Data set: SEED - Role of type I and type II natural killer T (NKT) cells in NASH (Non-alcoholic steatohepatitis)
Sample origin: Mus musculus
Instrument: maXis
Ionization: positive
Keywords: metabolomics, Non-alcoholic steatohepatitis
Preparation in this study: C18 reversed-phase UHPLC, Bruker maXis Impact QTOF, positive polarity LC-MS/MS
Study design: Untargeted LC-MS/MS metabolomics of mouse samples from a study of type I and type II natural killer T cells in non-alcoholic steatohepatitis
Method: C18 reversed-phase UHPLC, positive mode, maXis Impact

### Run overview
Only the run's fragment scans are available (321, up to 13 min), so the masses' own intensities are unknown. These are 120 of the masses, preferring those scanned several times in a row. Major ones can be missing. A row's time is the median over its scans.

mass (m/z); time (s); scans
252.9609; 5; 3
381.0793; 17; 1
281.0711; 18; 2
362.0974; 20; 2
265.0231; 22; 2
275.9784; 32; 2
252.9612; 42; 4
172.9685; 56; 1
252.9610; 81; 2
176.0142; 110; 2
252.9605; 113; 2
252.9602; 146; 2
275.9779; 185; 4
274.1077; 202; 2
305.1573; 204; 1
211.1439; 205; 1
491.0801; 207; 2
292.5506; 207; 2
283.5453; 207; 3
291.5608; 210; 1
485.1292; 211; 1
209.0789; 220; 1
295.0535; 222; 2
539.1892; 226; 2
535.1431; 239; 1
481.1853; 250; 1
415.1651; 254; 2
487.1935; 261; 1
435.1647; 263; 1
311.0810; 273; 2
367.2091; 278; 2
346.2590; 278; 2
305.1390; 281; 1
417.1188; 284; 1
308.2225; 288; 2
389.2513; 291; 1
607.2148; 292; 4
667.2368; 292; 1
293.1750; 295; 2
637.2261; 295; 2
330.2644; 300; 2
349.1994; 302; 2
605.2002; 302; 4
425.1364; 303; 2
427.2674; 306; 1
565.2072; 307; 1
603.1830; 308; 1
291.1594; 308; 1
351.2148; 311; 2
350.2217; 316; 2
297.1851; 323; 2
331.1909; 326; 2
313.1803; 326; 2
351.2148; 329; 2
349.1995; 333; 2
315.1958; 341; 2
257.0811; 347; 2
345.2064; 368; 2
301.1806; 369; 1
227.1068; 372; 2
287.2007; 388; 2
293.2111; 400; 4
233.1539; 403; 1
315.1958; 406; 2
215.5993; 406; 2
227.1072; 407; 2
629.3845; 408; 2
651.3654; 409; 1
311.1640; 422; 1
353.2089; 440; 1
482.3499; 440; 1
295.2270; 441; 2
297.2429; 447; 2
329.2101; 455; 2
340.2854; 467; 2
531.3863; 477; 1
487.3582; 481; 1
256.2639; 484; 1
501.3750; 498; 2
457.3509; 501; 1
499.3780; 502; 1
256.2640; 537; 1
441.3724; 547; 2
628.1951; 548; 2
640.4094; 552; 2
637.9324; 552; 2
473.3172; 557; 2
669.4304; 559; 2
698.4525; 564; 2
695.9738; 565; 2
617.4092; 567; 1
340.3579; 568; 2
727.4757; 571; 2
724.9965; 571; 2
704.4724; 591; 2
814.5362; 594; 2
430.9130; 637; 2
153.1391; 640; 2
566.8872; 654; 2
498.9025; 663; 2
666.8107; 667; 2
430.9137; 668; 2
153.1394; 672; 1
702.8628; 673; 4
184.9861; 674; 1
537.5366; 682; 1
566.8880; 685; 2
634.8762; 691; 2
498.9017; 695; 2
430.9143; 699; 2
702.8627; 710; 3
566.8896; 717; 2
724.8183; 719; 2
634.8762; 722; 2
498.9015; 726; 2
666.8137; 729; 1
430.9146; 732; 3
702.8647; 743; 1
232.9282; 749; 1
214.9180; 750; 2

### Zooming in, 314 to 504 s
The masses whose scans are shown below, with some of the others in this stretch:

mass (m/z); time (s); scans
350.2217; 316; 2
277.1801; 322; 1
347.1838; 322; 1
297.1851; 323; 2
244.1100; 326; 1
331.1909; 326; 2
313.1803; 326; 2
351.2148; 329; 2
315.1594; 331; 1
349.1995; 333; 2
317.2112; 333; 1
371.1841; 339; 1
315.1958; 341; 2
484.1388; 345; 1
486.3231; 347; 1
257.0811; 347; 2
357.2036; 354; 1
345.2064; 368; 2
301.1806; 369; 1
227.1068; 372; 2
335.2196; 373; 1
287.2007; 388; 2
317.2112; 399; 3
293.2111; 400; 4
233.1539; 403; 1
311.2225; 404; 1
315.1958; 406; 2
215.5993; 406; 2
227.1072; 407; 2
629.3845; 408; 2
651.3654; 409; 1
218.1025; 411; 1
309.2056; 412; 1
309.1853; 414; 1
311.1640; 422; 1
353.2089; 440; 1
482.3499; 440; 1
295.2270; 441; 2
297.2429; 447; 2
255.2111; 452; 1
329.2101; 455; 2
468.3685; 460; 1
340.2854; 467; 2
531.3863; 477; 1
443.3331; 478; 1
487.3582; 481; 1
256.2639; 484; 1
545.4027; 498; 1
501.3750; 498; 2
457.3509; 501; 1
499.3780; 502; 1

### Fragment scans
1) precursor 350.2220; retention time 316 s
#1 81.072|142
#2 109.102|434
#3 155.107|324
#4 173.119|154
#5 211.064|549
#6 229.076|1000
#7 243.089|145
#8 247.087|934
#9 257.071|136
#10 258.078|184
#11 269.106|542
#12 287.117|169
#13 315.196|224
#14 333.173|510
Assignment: By mass alone: 109.102 C8H13+. No confident formula. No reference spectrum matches.

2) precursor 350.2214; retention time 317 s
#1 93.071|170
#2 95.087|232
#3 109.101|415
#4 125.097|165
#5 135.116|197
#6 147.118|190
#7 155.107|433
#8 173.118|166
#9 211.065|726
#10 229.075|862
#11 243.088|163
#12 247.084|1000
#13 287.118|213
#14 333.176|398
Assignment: By mass alone: 135.116 C10H15+, 125.097 C8H13O+, 109.101 C8H13+, 95.087 C7H11+, 93.071 C7H9+. No confident formula. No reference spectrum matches.

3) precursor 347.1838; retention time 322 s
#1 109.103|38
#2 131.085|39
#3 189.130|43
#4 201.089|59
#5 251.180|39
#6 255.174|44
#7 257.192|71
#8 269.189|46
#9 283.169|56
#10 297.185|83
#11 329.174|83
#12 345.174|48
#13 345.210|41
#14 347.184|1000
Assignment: Neutral losses: H2O to 329.174, CH2O2 + H2O to 283.169. Tentative composition C20H27O5+.

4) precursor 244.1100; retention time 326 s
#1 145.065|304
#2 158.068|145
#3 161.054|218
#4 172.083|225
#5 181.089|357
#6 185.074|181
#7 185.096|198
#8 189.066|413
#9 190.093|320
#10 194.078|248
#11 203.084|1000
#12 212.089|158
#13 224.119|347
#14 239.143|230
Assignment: No confident formula. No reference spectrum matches.

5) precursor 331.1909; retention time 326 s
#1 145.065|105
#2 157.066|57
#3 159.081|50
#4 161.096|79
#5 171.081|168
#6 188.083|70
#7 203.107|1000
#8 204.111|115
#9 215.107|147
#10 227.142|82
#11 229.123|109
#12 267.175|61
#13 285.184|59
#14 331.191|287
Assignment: Fragments: 229.123 C15H17O2+, 227.142 C16H19O+, 215.107 C14H15O2+, 203.107 C13H15O2+, 171.081 C12H11O+, 145.065 C10H9O+. Ion formula C20H27O4+; adduct and structure open.

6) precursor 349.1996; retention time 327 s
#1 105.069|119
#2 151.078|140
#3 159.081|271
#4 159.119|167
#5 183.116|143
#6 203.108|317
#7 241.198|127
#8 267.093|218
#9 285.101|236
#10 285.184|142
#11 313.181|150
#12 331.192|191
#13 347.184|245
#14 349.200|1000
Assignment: Neutral losses: CH2O2 + H2O to 285.184. Tentative composition C20H29O5+.

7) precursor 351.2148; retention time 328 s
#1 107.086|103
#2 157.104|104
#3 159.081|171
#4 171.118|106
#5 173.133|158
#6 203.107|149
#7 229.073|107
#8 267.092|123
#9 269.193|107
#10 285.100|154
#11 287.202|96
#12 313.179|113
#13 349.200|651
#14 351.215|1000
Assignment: Tentative composition C20H31O5+. This spectrum alone may not be enough to confirm it.

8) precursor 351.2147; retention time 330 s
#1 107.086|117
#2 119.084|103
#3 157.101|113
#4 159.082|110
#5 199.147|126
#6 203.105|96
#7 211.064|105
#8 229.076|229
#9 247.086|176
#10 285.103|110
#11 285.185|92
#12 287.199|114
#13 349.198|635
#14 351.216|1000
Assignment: Neutral losses: CH2O2 + H2O to 287.199. Tentative composition C20H31O5+. This spectrum alone may not be enough to confirm it.

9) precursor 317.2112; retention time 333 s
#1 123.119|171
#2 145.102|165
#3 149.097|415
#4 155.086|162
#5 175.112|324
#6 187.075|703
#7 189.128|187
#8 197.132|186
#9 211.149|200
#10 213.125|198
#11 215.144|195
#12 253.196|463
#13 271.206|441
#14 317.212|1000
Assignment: Neutral losses: CH2O2 to 271.206, CH2O2 + H2O to 253.196. Ion formula C20H29O3+; adduct and structure open. This scan alone may not settle the call.

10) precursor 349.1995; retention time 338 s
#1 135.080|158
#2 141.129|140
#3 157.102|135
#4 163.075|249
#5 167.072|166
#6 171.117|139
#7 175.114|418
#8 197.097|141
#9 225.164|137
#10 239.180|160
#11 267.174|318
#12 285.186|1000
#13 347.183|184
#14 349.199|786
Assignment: Fragment formulas: 285.186 C19H25O2+, 267.174 C19H23O+, 239.180 C18H23+, 163.075 C10H11O2+. Ion C20H29O5+, likely [M+H]+ of C20H28O5; structure open.

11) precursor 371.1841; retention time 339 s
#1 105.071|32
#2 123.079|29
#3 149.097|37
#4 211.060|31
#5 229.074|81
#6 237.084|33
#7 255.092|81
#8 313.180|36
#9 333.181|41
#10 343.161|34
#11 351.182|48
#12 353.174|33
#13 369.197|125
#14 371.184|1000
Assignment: Neutral losses: H2O to 353.174. Ion formula C20H28NaO5+; adduct and structure open. Another ion of the same compound would help confirm this.

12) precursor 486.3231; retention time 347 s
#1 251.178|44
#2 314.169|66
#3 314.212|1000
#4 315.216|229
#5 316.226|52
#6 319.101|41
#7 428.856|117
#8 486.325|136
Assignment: Formula candidates: C29H44NO5+ 0.28. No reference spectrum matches.

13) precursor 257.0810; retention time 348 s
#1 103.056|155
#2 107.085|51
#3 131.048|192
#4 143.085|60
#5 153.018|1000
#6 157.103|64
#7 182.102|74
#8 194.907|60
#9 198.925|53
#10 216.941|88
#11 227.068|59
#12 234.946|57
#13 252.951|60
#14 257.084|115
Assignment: Ion C15H13O4+, likely [M+H]+ of C15H12O4; structure open. This scan alone may not settle the call.
Candidates for C15H12O4 [M+H]+, with the chance of each: O=C1CC(=C2C=CCC=C2)Oc2cc(O)cc(O)c21 (in silico), p=11% | O=C1C=C(O)CC(=O)C1=C(O)C=Cc1ccccc1 (in silico), p=7% | not listed, p=82%

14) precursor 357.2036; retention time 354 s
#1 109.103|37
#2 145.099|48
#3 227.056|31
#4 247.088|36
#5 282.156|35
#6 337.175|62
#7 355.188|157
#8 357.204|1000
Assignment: Tentative composition C20H30NaO4+. This scan alone may not settle the call.

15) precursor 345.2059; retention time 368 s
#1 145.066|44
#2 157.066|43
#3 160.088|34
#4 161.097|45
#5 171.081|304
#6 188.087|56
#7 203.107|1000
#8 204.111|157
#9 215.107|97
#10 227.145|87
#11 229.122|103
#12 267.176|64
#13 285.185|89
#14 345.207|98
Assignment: Ion C21H29O4+, likely [M+H]+ of C21H28O4; structure open.
Candidates for C21H28O4 [M+H]+, with the chance of each: Methyl 15-hydroxy-7-oxodehydroabietate, COC(=O)C1(C)CCCC2(C)c3ccc(C(C)(C)O)cc3C(=O)CC12, p=38% | COC(=O)C1(C)CCCC2(C)c3cc(OC)c(C(C)=O)cc3CCC12, p=27% | COC(=O)C1(C)CCCC2(C)c3cc(O)c(C(C)C)cc3C(=O)CC12, p=5% | not listed, p=30%

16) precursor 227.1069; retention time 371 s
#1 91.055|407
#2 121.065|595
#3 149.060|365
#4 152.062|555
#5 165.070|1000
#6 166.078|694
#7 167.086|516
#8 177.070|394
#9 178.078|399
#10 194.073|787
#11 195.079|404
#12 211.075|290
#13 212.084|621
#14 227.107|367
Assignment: Neutral losses: C2H4O2 to 167.086, C6H6 to 149.060. [M+H]+ of C15H14O2; best candidate, uncertain: Pinosylvin methyl ether, COc1cc(O)cc(C=Cc2ccccc2)c1. Class: Stilbenes.
Candidates for C15H14O2 [M+H]+, with the chance of each: Pinosylvin methyl ether, COc1cc(O)cc(C=Cc2ccccc2)c1, p=62% | 5-methoxy-2-[(E)-2-phenylethenyl]phenol, COc1ccc(C=Cc2ccccc2)c(O)c1, p=6% | not listed, p=32%

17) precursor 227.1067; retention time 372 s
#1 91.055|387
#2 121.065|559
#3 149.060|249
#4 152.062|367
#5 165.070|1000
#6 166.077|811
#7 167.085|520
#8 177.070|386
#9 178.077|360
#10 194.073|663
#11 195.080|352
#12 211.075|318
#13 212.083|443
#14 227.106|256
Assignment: Neutral losses: CH4O to 195.080, C2H4O2 to 167.085, C6H6 to 149.060. Assigned product ions: 165.070 C13H9+, 121.065 C8H9O+. [M+H]+ of C15H14O2; best candidate, uncertain: Pinosylvin methyl ether, COc1cc(O)cc(C=Cc2ccccc2)c1.
Candidates for C15H14O2 [M+H]+, with the chance of each: Pinosylvin methyl ether, COc1cc(O)cc(C=Cc2ccccc2)c1, p=62% | 5-methoxy-2-[(E)-2-phenylethenyl]phenol, COc1ccc(C=Cc2ccccc2)c(O)c1, p=6% | not listed, p=32%

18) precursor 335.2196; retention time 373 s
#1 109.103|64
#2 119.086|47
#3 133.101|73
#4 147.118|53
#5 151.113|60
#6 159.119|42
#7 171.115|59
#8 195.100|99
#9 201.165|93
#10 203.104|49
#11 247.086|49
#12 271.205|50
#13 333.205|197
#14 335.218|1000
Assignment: Neutral losses: CH2O2 + H2O to 271.205. By mass alone: 151.113 C10H15O+, 133.101 C10H13+, 119.086 C9H11+. No confident formula. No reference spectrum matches.

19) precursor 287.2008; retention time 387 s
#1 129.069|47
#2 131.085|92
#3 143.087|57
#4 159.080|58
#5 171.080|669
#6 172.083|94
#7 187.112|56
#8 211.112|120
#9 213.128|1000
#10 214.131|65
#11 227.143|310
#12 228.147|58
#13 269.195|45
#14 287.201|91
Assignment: Ion C19H27O2+, likely [M+H]+ of C19H26O2; structure open.
Candidates for C19H26O2 [M+H]+, with the chance of each: 1,12-dihydroxy-20-norabieta-5(10),8,11,13-tetraene, CC(C)c1cc2c(cc1O)C1=C(CC2)C(C)(C)CCC1O, p=6% | COc1cc2c(cc1C(C)C)C=C1C(C)(O)CCCC12C, p=5% | not listed, p=89%

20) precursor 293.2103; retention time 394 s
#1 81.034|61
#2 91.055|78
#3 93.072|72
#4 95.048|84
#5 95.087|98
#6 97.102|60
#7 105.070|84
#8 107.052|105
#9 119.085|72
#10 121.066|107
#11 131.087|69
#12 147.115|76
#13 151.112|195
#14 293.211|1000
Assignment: Tentative composition C18H29O3+. This scan alone may not settle the call.

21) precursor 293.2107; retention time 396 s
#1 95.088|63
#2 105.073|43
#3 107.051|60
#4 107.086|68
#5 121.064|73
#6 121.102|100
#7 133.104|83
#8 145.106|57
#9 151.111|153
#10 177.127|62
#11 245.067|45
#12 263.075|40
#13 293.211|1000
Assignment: Fragment formulas: 177.127 C12H17O+, 151.111 C10H15O+, 121.102 C9H13+, 121.064 C8H9O+, 107.086 C8H11+. Tentative composition C18H29O3+.

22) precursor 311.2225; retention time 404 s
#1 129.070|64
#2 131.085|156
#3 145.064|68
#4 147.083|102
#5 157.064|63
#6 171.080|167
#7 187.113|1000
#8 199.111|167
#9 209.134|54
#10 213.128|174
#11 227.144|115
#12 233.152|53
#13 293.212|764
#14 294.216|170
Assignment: Neutral losses: H2O to 293.212. Tentative composition C18H31O4+. Another ion of the same compound would help confirm this. Much of the strong signal is not assigned to this ion.

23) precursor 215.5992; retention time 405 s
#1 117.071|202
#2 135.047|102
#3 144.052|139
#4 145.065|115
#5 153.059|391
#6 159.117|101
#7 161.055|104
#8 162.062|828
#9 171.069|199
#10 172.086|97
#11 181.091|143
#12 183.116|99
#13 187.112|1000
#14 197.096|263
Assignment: No confident formula. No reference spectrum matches.

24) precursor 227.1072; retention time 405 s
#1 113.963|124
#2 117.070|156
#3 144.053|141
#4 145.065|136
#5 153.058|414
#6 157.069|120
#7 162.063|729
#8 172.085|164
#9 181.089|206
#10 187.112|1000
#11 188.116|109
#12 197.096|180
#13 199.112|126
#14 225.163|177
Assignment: Neutral losses: CO to 199.112, CH2O to 197.096. By mass alone: 117.070 C9H9+. No confident formula. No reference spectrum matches.

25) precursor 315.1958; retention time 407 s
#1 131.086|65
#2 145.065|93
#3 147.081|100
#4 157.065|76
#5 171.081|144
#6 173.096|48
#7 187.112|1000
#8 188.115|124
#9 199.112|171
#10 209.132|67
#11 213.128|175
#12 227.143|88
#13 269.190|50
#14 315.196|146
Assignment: C20H26O3, seen as [M+H]+. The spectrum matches 1,4a-dimethyl-9-oxo-7-propan-2-yl-3,4,10,10a-tetrahydro-2H-phenanthrene-1-carboxylic acid, CC(C)c1ccc2c(c1)C(=O)CC1C(C)(C(=O)O)CCCC21C (MSI level 2).

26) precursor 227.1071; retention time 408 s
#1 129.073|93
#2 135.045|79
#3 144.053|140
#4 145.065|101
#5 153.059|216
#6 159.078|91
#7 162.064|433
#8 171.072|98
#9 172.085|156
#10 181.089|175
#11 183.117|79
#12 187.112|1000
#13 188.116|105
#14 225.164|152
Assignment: Tentative composition C15H15O2+. This spectrum alone may not be enough to confirm it. Much of the strong signal is not assigned to this ion.

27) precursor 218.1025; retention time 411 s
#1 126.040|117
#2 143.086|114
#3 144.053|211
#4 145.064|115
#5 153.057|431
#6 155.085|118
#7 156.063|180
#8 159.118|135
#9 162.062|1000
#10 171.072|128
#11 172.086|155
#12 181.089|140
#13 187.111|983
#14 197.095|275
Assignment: No confident formula. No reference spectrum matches.

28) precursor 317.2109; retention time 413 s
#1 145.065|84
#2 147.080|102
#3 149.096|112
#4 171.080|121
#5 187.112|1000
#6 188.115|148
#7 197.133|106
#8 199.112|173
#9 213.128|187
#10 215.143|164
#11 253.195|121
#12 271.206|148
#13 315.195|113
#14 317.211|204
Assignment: Assigned ions: 271.206 C19H27O+, 253.195 C19H25+, 215.143 C15H19O+, 213.128 C15H17O+, 187.112 C13H15O+, 171.080 C12H11O+. [M+H]+ of C20H28O3. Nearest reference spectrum 9-hydroxy-1,4a-dimethyl-7-propan-2-yl-2,3,4,9,10,10a-hexahydrophenanthrene-1-carboxylic acid, CC(C)c1ccc2c(c1)C(O)CC1C(C)(C(=O)O)CCCC21C; the fit is partial, so an isomer is as likely.

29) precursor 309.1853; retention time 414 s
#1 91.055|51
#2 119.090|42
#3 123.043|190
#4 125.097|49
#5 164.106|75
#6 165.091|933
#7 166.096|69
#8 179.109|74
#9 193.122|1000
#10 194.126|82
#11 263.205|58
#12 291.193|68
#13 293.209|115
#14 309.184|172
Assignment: Fragment formulas: 193.122 C12H17O2+, 165.091 C10H13O2+. Tentative composition C21H25O2+.
Candidates for C21H24O2 [M+H]+, with the chance of each: Cc1c(C)c2c(c(C)c1O)CCC(C)(C=Cc1ccccc1)O2, p=15% | Cc1c(C)c2c(c(C)c1O)CC(C)(CC=Cc1ccccc1)O2, p=5% | not listed, p=80%

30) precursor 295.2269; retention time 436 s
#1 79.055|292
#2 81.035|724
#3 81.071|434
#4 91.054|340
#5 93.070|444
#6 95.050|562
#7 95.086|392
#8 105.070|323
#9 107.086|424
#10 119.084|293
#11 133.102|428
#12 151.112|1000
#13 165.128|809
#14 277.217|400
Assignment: Neutral losses: H2O to 277.217. Probably FA 18:3;O, C18H30O3, as [M+H]+.

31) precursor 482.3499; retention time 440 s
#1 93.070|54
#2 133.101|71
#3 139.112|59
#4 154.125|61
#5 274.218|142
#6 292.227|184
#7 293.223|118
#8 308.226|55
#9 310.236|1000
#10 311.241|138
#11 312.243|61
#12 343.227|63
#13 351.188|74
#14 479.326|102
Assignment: By mass alone: 133.101 C10H13+, 93.070 C7H9+. No confident formula. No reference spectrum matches.

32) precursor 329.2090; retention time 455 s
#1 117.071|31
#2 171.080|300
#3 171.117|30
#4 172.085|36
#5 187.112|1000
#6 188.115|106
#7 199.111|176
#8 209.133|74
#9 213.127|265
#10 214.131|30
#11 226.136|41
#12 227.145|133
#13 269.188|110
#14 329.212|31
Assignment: Neutral losses: C2H4O2 to 269.188. [M+H]+ of C21H28O3; best candidate, uncertain: methyl 7-oxodehydroabietate, COC(=O)C1(C)CCCC2(C)c3ccc(C(C)C)cc3C(=O)CC12. Class: Prenol lipids.
Candidates for C21H28O3 [M+H]+, with the chance of each: methyl 7-oxodehydroabietate, COC(=O)C1(C)CCCC2(C)c3ccc(C(C)C)cc3C(=O)CC12, p=54% | Cc1c(C(C)C)ccc2c1C(=O)CC1C(C)(C(=O)O)CCCC21C, p=4% | not listed, p=42%

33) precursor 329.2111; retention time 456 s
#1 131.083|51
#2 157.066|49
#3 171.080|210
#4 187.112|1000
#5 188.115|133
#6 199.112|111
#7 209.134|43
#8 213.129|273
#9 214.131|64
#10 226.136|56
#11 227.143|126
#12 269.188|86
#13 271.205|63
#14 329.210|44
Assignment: Fragments: 227.143 C16H19O+, 213.129 C15H17O+, 187.112 C13H15O+, 171.080 C12H11O+. [M+H]+ of C21H28O3; best candidate, uncertain: methyl 7-oxodehydroabietate, COC(=O)C1(C)CCCC2(C)c3ccc(C(C)C)cc3C(=O)CC12.
Candidates for C21H28O3 [M+H]+, with the chance of each: methyl 7-oxodehydroabietate, COC(=O)C1(C)CCCC2(C)c3ccc(C(C)C)cc3C(=O)CC12, p=53% | Cc1c(C(C)C)ccc2c1C(=O)CC1C(C)(C(=O)O)CCCC21C, p=4% | not listed, p=43%

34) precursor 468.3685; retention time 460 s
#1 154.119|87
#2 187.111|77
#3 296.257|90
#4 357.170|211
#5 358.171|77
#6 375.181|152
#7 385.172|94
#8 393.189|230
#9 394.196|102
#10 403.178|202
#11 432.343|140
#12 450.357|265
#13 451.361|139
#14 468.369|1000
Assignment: Neutral losses: H2O to 450.357. No confident formula. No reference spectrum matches.

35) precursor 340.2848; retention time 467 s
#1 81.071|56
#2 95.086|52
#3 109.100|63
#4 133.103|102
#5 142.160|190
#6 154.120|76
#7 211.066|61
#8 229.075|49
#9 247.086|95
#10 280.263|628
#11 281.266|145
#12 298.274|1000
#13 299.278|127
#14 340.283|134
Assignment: Neutral losses: C2H2O to 298.274, C2H4O2 to 280.263. Tentative composition C20H38NO3+. This scan alone may not settle the call.

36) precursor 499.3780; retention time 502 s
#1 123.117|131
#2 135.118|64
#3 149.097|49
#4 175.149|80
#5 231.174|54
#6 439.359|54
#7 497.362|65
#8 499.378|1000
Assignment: Neutral losses: C2H4O2 to 439.359. Tentative composition C32H51O4+.

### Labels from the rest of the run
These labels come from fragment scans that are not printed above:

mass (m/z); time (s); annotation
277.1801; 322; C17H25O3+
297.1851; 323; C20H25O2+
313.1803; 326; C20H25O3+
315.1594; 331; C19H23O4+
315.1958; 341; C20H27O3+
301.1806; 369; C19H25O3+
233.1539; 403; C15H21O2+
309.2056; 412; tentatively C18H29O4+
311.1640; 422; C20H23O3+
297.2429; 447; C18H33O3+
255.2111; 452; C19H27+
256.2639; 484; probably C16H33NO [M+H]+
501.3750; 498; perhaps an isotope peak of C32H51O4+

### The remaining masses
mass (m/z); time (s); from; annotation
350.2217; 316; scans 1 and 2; no label
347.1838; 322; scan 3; tentatively C20H27O5+
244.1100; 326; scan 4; no label
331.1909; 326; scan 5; C20H27O4+
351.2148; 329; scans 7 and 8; tentatively C20H31O5+
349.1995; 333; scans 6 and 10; probably C20H28O5 [M+H]+
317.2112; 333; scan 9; probably C20H29O3+
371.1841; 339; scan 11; probably C20H28NaO5+
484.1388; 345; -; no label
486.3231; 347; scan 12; no label
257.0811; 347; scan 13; probably C15H12O4 [M+H]+
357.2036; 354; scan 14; tentatively C20H30NaO4+
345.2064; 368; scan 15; probably C21H28O4 [M+H]+
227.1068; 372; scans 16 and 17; tentatively Pinosylvin methyl ether, C15H14O2 [M+H]+
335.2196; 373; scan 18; no label
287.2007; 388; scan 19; probably C19H26O2 [M+H]+
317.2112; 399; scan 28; tentatively 9-hydroxy-1,4a-dimethyl-7-propan-2-yl-2,3,4,9,10,10a-hexahydrophenanthrene-1-carboxylic acid or an isomer, C20H28O3 [M+H]+
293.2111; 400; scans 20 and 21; tentatively C18H29O3+
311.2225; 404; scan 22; tentatively C18H31O4+ (the spectrum may be mixed)
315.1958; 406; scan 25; putatively 1,4a-dimethyl-9-oxo-7-propan-2-yl-3,4,10,10a-tetrahydro-2H-phenanthrene-1-carboxylic acid, C20H26O3 [M+H]+
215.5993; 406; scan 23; no label
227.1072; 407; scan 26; tentatively C15H15O2+ (the spectrum may be mixed)
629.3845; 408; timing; probably [2M+H]+ of the molecule that gives 315.1958 (C20H26O3)
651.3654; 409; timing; probably [2M+Na]+ of the molecule that gives 315.1958 (C20H26O3)
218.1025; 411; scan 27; no label
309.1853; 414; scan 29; tentatively C21H25O2+
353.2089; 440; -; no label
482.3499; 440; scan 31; no label
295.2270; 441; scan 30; likely FA 18:3;O, C18H30O3 [M+H]+
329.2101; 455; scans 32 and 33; tentatively methyl 7-oxodehydroabietate, C21H28O3 [M+H]+
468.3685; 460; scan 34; no label
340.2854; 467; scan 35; tentatively C20H38NO3+
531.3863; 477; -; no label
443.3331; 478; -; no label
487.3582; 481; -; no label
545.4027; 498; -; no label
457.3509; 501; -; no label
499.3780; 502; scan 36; tentatively C32H51O4+

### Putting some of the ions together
- At 406 s, 3 masses probably come from one molecule, putatively 1,4a-dimethyl-9-oxo-7-propan-2-yl-3,4,10,10a-tetrahydro-2H-phenanthrene-1-carboxylic acid (C20H26O3): 315.1958 [M+H]+, 629.3845 [2M+H]+ and 651.3654 [2M+Na]+.